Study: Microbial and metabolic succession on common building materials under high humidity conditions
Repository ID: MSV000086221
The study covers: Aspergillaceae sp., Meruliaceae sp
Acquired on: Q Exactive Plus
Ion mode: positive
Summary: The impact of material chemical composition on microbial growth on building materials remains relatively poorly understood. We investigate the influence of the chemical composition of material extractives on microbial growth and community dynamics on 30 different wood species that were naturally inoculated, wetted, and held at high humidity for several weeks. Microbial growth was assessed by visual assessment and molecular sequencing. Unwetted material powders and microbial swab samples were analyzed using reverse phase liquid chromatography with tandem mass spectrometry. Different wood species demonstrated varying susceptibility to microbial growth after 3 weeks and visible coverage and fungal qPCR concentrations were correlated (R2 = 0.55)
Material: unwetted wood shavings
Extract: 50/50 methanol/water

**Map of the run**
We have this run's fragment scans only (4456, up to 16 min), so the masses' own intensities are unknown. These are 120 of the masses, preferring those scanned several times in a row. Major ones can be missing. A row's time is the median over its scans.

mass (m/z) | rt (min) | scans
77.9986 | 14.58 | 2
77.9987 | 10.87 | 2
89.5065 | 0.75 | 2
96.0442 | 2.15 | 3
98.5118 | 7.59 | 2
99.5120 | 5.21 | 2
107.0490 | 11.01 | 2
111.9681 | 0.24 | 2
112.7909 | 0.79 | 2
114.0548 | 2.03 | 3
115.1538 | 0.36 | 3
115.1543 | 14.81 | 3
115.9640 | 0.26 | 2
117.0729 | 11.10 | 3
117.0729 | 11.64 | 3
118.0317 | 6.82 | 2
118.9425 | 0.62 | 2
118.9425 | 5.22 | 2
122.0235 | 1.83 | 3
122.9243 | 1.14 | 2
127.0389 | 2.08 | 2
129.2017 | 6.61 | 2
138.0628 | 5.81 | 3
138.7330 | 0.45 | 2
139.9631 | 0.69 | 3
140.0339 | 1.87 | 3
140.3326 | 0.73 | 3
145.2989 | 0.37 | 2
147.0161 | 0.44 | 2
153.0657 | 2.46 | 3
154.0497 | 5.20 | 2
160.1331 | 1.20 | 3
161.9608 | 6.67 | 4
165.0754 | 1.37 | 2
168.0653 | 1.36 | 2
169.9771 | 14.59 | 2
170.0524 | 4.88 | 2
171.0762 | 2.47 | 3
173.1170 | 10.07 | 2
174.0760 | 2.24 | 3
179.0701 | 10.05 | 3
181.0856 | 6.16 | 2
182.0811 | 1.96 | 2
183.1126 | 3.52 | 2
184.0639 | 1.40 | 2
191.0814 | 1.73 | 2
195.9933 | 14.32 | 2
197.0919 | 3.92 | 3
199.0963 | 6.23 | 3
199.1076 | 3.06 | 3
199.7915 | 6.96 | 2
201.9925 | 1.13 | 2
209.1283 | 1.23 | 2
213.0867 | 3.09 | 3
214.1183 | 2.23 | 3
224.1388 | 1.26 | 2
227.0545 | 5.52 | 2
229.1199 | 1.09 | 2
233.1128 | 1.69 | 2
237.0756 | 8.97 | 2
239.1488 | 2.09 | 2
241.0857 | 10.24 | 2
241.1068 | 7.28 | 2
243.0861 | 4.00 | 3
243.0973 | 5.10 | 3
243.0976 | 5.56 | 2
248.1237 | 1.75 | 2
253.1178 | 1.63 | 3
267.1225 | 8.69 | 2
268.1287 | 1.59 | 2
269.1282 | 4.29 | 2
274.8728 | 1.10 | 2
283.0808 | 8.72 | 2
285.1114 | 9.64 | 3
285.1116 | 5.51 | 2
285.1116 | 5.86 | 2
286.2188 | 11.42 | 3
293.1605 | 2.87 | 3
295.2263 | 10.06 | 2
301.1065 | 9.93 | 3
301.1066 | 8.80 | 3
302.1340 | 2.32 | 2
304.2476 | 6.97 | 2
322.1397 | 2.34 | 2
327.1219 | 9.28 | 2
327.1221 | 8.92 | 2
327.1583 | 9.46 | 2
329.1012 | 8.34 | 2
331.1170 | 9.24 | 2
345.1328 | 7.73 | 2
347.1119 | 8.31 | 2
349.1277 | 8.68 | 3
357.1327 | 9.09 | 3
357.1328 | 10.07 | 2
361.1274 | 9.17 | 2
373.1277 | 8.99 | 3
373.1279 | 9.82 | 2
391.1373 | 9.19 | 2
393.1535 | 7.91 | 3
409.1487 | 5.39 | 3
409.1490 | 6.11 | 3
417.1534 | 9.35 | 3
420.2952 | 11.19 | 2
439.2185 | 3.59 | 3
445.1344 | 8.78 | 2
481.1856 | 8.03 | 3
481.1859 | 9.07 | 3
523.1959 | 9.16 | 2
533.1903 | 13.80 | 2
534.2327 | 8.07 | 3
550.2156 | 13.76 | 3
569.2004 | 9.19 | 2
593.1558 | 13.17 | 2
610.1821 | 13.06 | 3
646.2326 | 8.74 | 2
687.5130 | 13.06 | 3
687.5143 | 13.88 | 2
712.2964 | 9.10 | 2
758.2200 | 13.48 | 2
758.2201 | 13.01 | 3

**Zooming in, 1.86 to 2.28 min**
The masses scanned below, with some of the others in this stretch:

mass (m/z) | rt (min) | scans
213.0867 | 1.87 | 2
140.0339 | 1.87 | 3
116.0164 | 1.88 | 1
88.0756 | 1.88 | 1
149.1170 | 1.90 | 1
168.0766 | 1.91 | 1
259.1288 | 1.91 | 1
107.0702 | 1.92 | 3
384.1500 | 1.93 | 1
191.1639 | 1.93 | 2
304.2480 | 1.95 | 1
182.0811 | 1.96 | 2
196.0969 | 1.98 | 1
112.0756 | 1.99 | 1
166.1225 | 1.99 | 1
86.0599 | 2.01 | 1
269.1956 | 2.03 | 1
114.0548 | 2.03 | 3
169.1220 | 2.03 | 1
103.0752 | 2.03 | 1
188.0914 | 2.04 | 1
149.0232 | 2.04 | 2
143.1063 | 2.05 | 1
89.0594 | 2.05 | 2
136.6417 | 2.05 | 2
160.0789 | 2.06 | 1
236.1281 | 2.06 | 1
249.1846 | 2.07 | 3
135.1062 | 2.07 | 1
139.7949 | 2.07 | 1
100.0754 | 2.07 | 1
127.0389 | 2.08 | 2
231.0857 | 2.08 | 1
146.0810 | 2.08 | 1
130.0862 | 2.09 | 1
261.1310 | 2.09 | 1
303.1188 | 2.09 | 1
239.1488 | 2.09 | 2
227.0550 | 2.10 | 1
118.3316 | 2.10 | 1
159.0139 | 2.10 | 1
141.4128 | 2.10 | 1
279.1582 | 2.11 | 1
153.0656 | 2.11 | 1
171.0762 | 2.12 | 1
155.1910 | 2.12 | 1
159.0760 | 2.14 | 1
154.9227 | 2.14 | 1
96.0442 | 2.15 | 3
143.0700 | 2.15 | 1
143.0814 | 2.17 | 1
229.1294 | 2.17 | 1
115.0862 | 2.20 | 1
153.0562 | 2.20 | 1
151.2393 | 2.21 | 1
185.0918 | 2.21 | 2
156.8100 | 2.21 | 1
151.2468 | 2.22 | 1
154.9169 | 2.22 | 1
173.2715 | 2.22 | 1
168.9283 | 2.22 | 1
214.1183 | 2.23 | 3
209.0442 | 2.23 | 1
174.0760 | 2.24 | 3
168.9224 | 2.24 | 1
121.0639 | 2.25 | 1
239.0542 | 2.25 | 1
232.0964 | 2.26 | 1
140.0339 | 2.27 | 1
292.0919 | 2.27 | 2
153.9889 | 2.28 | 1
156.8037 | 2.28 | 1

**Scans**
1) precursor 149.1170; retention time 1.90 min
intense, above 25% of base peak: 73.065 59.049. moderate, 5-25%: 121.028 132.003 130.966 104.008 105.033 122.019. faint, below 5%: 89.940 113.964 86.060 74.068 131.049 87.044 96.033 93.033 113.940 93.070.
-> C7H17O3+; most likely C7H16O3 as [M+H]+. No structure assigned. Class: Organooxygen compounds.
Assigned peaks:
87.044: C4H7O2+
73.065: C4H9O+ (loss of C3H8O2)
59.049: C3H7O+ (loss of C4H10O2)

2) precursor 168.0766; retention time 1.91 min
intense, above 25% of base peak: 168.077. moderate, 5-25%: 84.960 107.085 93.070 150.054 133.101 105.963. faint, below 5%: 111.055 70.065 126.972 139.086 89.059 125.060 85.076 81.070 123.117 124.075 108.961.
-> Low-mass fragments fit 111.055 C5H7N2O+, 107.085 C8H11+, 93.070 C7H9+, 89.059 C4H9O2+, 85.076 C4H9N2+, 70.065 C4H8N+.

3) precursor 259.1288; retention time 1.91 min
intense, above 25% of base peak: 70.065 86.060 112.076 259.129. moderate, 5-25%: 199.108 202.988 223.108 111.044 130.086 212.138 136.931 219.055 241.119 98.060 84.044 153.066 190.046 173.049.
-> C11H19N2O5+; most likely C11H18N2O5 as [M+H]+. No structure assigned.
Chance of each structure for C11H18N2O5 [M+H]+:
CC(=O)N1CCCC1C(=O)NC(C(=O)O)C(C)O (in silico), p=0.10
none of these, p=0.90
Assigned peaks:
259.129: C11H19N2O5+ precursor
241.119: C11H17N2O4+ (loss of H2O)
223.108: C11H15N2O3+ (loss of 2 H2O)
199.108: C9H15N2O3+ (loss of C2H4O2)
153.066: C7H9N2O2+
130.086: C6H12NO2+
112.076: C6H10NO+
111.044: C6H7O2+
98.060: C5H8NO+
86.060: C4H8NO+
84.044: C4H6NO+
70.065: C4H8N+

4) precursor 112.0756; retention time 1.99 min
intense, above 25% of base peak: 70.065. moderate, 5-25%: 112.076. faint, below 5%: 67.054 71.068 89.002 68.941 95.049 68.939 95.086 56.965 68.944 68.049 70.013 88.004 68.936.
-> The ion is C6H10NO+.
Assigned peaks:
112.076: C6H10NO+ precursor
70.065: C4H8N+ (loss of C2H2O)

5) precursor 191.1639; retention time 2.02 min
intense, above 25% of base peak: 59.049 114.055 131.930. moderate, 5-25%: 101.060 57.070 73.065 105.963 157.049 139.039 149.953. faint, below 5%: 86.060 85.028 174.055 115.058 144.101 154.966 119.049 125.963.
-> C10H23O3+; most likely C10H22O3 as [M+H]+. No structure assigned.
Chance of each structure for C10H22O3 [M+H]+:
1-(1-butoxypropoxy)propan-1-ol, CCCCOC(CC)OC(O)CC, p=0.05
3-(3-butoxypropoxy)propan-1-ol, CCCCOCCCOCCCO (in silico), p=0.04
1-(1-butoxypropan-2-yloxy)propan-2-ol, CCCCOCC(C)OCC(C)O, p=0.03
none of these, p=0.88
Assigned peaks:
101.060: C5H9O2+
73.065: C4H9O+
59.049: C3H7O+
57.070: C4H9+

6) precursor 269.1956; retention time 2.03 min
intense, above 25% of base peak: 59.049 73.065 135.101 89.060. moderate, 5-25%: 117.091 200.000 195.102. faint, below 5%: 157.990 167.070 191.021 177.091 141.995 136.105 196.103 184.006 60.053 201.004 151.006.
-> The ion is C12H29O6+. Class: Organooxygen compounds.
Assigned peaks:
135.101: C6H15O3+
117.091: C6H13O2+
89.060: C4H9O2+
73.065: C4H9O+
59.049: C3H7O+

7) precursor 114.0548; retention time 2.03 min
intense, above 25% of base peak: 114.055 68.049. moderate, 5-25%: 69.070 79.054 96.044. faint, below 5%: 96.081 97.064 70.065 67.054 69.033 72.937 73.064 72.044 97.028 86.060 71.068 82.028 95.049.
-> C5H8NO2+; most likely C5H7NO2 as [M+H]+. No structure assigned. Class: Carboxylic acids and derivatives.
Chance of each structure:
1-Pyrroline-5-carboxylic acid, O=C(O)C1CCC=N1 as [M+H]+, p=0.25
4-hydroxyproline, O=C(O)C1CC(O)CN1 as [M+H-H2O]+, p=0.10
Propargylglycine, C#CCC(N)C(=O)O as [M+H]+, p=0.06
none of these, p=0.59
Assigned peaks:
114.055: C5H8NO2+ precursor
96.044: C5H6NO+ (loss of H2O)
72.044: C3H6NO+ (loss of C2H2O)
70.065: C4H8N+ (loss of CO2)
69.033: C4H5O+ (loss of CH3NO)
68.049: C4H6N+ (loss of CH2O2)

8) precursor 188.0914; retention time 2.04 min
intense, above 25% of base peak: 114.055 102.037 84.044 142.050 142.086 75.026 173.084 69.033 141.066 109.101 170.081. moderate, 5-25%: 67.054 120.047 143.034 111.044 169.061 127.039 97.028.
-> The ion is C8H14NO4+.
Assigned peaks:
170.081: C8H12NO3+ (loss of H2O)
143.034: C6H7O4+ (loss of C2H7N)
142.086: C7H12NO2+ (loss of CH2O2)
142.050: C6H8NO3+ (loss of C2H6O)
127.039: C6H7O3+ (loss of C2H7NO)
114.055: C5H8NO2+ (loss of C3H6O2)
111.044: C6H7O2+ (loss of C2H7NO2)
97.028: C5H5O2+ (loss of C3H9NO2)
84.044: C4H6NO+
69.033: C4H5O+
67.054: C5H7+

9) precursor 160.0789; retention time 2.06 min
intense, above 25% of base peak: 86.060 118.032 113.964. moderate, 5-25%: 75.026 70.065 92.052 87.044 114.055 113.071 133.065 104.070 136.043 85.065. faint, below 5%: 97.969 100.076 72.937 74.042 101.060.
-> Tentative composition C7H14NOS+.
Assigned peaks:
118.032: C4H8NOS+ (loss of C3H6)
92.052: C3H10NS+ (loss of C4H4O)
86.060: C4H8NO+ (loss of C3H6S)
85.065: C5H9O+ (loss of C2H5NS)
75.026: C3H7S+ (loss of C4H7NO)
70.065: C4H8N+ (loss of C3H6OS)

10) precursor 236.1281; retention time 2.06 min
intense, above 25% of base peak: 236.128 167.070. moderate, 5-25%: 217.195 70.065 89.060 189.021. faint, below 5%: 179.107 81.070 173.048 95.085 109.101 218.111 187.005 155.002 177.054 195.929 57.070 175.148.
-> C13H18NO3+; most likely C13H17NO3 as [M+H]+. No structure assigned.
Chance of each structure for C13H17NO3 [M+H]+:
CCCc1oc(C(=O)O)cc1CN1CC=CC1 (in silico), p=0.08
CCCc1oc(C(=O)O)cc1CN1C=CCC1 (in silico), p=0.03
none of these, p=0.89
Assigned peaks:
236.128: C13H18NO3+ precursor
179.107: C11H15O2+ (loss of C2H3NO)
177.054: C10H9O3+ (loss of C3H9N)
167.070: C9H11O3+ (loss of C4H7N)
109.101: C8H13+
95.085: C7H11+
81.070: C6H9+
70.065: C4H8N+
57.070: C4H9+

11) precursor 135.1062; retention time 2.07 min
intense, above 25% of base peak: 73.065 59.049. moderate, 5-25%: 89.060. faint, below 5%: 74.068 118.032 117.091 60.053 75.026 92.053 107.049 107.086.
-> No confident match or formula.

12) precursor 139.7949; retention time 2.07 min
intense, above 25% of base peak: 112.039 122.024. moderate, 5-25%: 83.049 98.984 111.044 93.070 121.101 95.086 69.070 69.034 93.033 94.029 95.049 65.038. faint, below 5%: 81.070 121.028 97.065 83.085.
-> Unknown.

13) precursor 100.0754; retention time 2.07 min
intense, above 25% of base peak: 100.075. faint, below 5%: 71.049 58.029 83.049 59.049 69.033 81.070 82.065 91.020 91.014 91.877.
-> The ion is C5H10NO+.
Assigned peaks:
100.075: C5H10NO+ precursor
83.049: C5H7O+ (loss of NH3)
82.065: C5H8N+ (loss of H2O)
71.049: C4H7O+ (loss of CH3N)
69.033: C4H5O+ (loss of CH5N)
59.049: C3H7O+ (loss of C2H3N)
58.029: C2H4NO+ (loss of C3H6)

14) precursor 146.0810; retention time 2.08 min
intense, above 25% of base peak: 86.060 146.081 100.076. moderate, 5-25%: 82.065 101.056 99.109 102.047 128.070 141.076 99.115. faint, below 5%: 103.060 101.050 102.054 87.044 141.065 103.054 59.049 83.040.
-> C6H12NO3+; most likely C6H11NO3 as [M+H]+. No structure assigned.
Assigned peaks:
146.081: C6H12NO3+ precursor
128.070: C6H10NO2+ (loss of H2O)
100.076: C5H10NO+ (loss of CH2O2)
87.044: C4H7O2+ (loss of C2H5NO)
86.060: C4H8NO+ (loss of C2H4O2)
82.065: C5H8N+ (loss of CH2O2 + H2O)

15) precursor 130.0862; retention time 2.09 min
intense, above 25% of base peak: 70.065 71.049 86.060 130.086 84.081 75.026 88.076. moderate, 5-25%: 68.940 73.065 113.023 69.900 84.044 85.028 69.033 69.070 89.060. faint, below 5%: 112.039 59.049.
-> C6H12NO2+; most likely C6H11NO2 as [M+H]+. No structure assigned. Class: Carboxylic acids and derivatives.
Chance of each structure for C6H11NO2 [M+H]+:
4-Acetamidobutanal, CC(=O)NCCCC=O, p=0.46
none of these, p=0.54
Assigned peaks:
130.086: C6H12NO2+ precursor
89.060: C4H9O2+ (loss of C2H3N)
88.076: C4H10NO+ (loss of C2H2O)
86.060: C4H8NO+ (loss of C2H4O)
85.028: C4H5O2+ (loss of C2H7N)
84.081: C5H10N+ (loss of CH2O2)
84.044: C4H6NO+ (loss of C2H6O)
73.065: C4H9O+ (loss of C2H3NO)
71.049: C4H7O+ (loss of C2H5NO)
70.065: C4H8N+ (loss of C2H4O2)
69.070: C5H9+ (loss of CH3NO2)
69.033: C4H5O+ (loss of C2H7NO)
59.049: C3H7O+ (loss of C3H5NO)

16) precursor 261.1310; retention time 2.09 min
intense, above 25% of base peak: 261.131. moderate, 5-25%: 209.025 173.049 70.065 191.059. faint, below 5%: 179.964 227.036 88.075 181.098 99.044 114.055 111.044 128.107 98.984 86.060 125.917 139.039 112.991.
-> Low-mass fragments fit 114.055 C5H8NO2+, 88.075 C4H10NO+, 86.060 C4H8NO+, 70.065 C4H8N+.

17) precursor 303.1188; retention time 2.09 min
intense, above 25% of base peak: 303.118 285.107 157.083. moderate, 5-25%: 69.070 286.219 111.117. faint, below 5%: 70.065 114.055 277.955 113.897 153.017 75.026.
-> Neutral losses: H2O to 285.107. Low-mass fragments fit 114.055 C5H8NO2+, 111.117 C8H15+, 70.065 C4H8N+, 69.070 C5H9+.

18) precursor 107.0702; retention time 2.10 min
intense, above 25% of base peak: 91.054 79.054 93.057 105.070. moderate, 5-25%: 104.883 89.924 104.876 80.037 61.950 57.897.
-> The ion is C4H11O3+. A better scan would help confirm this. Some main peaks are unassigned, so the spectrum may be mixed.

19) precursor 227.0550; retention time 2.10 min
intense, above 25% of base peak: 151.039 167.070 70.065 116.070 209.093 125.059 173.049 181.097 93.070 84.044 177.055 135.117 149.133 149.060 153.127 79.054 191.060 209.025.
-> Low-mass fragments fit 93.070 C7H9+, 84.044 C4H6NO+, 79.054 C6H7+.

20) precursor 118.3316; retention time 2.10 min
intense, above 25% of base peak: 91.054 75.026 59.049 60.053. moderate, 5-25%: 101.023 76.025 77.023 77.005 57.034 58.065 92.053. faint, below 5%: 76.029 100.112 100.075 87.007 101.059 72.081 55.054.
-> Unassigned.

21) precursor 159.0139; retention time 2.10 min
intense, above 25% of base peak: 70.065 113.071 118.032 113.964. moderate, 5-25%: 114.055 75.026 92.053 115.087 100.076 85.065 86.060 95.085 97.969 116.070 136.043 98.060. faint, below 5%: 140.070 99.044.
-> No annotation.

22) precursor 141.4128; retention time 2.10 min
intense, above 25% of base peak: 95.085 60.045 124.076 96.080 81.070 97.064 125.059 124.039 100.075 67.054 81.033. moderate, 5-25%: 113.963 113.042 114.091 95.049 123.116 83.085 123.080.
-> No annotation.

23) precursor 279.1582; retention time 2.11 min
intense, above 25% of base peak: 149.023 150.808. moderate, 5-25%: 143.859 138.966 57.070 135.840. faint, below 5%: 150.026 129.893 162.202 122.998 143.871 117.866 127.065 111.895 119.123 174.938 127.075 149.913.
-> C16H23O4+; most likely C16H22O4 as [M+H]+. No structure assigned. Class: Benzene and substituted derivatives.
Assigned peaks:
149.023: C8H5O3+
57.070: C4H9+

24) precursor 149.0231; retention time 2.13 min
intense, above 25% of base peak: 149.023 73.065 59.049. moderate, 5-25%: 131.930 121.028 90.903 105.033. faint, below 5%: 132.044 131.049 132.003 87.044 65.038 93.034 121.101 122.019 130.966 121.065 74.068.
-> Tentative composition C8H5O3+. Possibly formed in the source.

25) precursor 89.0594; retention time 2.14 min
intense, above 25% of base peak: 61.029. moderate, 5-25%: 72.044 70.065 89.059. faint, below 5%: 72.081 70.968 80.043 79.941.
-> The ion is C4H9O2+. Possibly formed in the source.
Assigned peaks:
89.059: C4H9O2+ precursor
61.029: C2H5O2+ (loss of C2H4)

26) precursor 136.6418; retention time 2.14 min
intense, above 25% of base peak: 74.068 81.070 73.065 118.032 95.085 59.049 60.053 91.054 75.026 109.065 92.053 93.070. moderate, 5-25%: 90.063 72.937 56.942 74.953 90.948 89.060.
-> Not annotated.

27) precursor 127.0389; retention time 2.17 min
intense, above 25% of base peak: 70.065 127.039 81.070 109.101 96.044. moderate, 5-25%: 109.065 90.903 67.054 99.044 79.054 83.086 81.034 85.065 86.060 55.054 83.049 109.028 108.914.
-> Neutral losses: CO to 99.044, CH2O2 to 81.034. Low-mass fragments fit 79.054 C6H7+, 67.054 C5H7+, 55.054 C4H7+.

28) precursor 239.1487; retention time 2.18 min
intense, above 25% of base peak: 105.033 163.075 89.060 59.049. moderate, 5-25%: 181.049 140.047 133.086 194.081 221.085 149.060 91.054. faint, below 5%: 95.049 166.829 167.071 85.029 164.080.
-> Tentatively pentaethylene glycol, OCCOCCOCCOCCOCCO (C10H22O6, [M+H]+).
Chance of each structure for C10H22O6 [M+H]+:
pentaethylene glycol, OCCOCCOCCOCCOCCO, p=0.52
none of these, p=0.48
Assigned peaks:
133.086: C6H13O3+
105.033: C7H5O+
95.049: C6H7O+
91.054: C7H7+
89.060: C4H9O2+
59.049: C3H7O+

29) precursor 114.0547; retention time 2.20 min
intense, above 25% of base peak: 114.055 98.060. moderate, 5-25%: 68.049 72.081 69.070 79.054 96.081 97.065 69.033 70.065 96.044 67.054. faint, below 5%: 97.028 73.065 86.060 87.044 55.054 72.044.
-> C5H8NO2+; most likely C5H7NO2 as [M+H]+. No structure assigned.

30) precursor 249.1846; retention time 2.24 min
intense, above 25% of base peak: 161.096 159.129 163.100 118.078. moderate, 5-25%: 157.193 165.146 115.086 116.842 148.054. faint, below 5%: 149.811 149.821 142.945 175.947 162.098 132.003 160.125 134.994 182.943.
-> C16H25O2+; most likely C16H24O2 as [M+H]+. No structure assigned.
Assigned peaks:
161.096: C11H13O+ (loss of C5H12O)
118.078: C9H10+•

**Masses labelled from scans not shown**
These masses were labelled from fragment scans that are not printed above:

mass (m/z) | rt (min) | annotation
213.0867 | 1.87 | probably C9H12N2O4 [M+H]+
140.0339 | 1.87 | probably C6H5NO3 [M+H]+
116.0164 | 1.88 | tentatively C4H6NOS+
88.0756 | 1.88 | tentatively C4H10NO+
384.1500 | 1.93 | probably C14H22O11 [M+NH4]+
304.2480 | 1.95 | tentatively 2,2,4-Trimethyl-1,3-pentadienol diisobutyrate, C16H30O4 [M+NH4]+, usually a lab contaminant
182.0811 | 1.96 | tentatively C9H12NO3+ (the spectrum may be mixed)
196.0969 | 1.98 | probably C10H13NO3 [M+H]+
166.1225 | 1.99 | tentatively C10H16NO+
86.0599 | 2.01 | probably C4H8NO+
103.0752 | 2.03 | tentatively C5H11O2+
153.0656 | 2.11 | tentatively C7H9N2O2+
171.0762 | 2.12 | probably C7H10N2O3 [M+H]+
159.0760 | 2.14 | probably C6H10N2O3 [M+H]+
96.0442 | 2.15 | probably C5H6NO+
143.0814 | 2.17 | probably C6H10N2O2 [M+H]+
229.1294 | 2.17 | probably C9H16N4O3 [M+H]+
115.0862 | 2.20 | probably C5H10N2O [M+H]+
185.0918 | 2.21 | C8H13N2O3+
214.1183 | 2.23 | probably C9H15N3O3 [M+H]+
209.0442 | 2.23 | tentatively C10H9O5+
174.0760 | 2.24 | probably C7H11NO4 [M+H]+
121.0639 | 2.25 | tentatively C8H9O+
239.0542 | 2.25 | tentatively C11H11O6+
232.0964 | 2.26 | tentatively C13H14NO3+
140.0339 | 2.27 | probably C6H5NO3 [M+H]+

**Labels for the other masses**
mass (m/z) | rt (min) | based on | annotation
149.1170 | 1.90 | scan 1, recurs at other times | probably C7H16O3 [M+H]+ (perhaps background, or a peak's tail)
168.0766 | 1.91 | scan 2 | not assigned
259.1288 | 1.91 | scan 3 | probably C11H18N2O5 [M+H]+
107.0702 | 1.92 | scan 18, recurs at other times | probably C4H11O3+ (the spectrum may be mixed) (perhaps background, or a peak's tail)
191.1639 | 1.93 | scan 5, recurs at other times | probably C10H22O3 [M+H]+ (perhaps background, or a peak's tail)
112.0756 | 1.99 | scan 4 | C6H10NO+
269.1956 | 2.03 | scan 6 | C12H29O6+
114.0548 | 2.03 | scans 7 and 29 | probably C5H7NO2 [M+H]+
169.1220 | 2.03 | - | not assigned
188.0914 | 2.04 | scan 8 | C8H14NO4+
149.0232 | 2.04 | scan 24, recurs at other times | tentatively C8H5O3+ (perhaps background, or a peak's tail)
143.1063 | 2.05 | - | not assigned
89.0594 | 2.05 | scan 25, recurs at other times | C4H9O2+ (perhaps background, or a peak's tail)
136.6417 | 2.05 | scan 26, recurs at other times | not assigned (perhaps background, or a peak's tail)
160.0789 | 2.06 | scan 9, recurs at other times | tentatively C7H14NOS+ (perhaps background, or a peak's tail)
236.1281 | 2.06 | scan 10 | probably C13H17NO3 [M+H]+
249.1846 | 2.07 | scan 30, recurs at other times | probably C16H24O2 [M+H]+ (perhaps background, or a peak's tail)
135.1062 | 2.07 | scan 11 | not assigned
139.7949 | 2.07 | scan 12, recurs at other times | not assigned (perhaps background, or a peak's tail)
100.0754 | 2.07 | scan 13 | C5H10NO+
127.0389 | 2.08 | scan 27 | not assigned
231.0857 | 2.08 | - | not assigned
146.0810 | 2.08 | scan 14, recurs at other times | probably C6H11NO3 [M+H]+ (perhaps background, or a peak's tail)
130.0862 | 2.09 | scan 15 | probably C6H11NO2 [M+H]+
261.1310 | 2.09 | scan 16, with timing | probably [M+Na]+ of the molecule that gives 239.1488 (tentatively pentaethylene glycol), usually a lab contaminant
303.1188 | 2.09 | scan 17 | not assigned
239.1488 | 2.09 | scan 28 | tentatively pentaethylene glycol, C10H22O6 [M+H]+, usually a lab contaminant
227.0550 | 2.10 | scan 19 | not assigned
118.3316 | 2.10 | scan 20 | not assigned
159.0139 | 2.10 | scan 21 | not assigned
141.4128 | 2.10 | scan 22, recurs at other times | not assigned (perhaps background, or a peak's tail)
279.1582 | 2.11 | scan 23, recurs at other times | probably C16H22O4 [M+H]+ (perhaps background, or a peak's tail)
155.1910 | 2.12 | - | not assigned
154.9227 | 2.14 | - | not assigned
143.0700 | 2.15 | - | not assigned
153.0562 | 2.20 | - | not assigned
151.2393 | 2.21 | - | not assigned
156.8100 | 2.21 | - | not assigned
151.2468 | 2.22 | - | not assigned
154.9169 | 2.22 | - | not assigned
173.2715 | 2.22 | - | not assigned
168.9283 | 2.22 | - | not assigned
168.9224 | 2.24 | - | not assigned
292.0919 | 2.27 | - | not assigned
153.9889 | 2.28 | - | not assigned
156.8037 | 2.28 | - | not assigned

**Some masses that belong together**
- At 2.09 min, 2 masses probably come from one molecule, tentatively pentaethylene glycol (C10H22O6), usually a lab contaminant: 239.1488 [M+H]+ and 261.1310 [M+Na]+.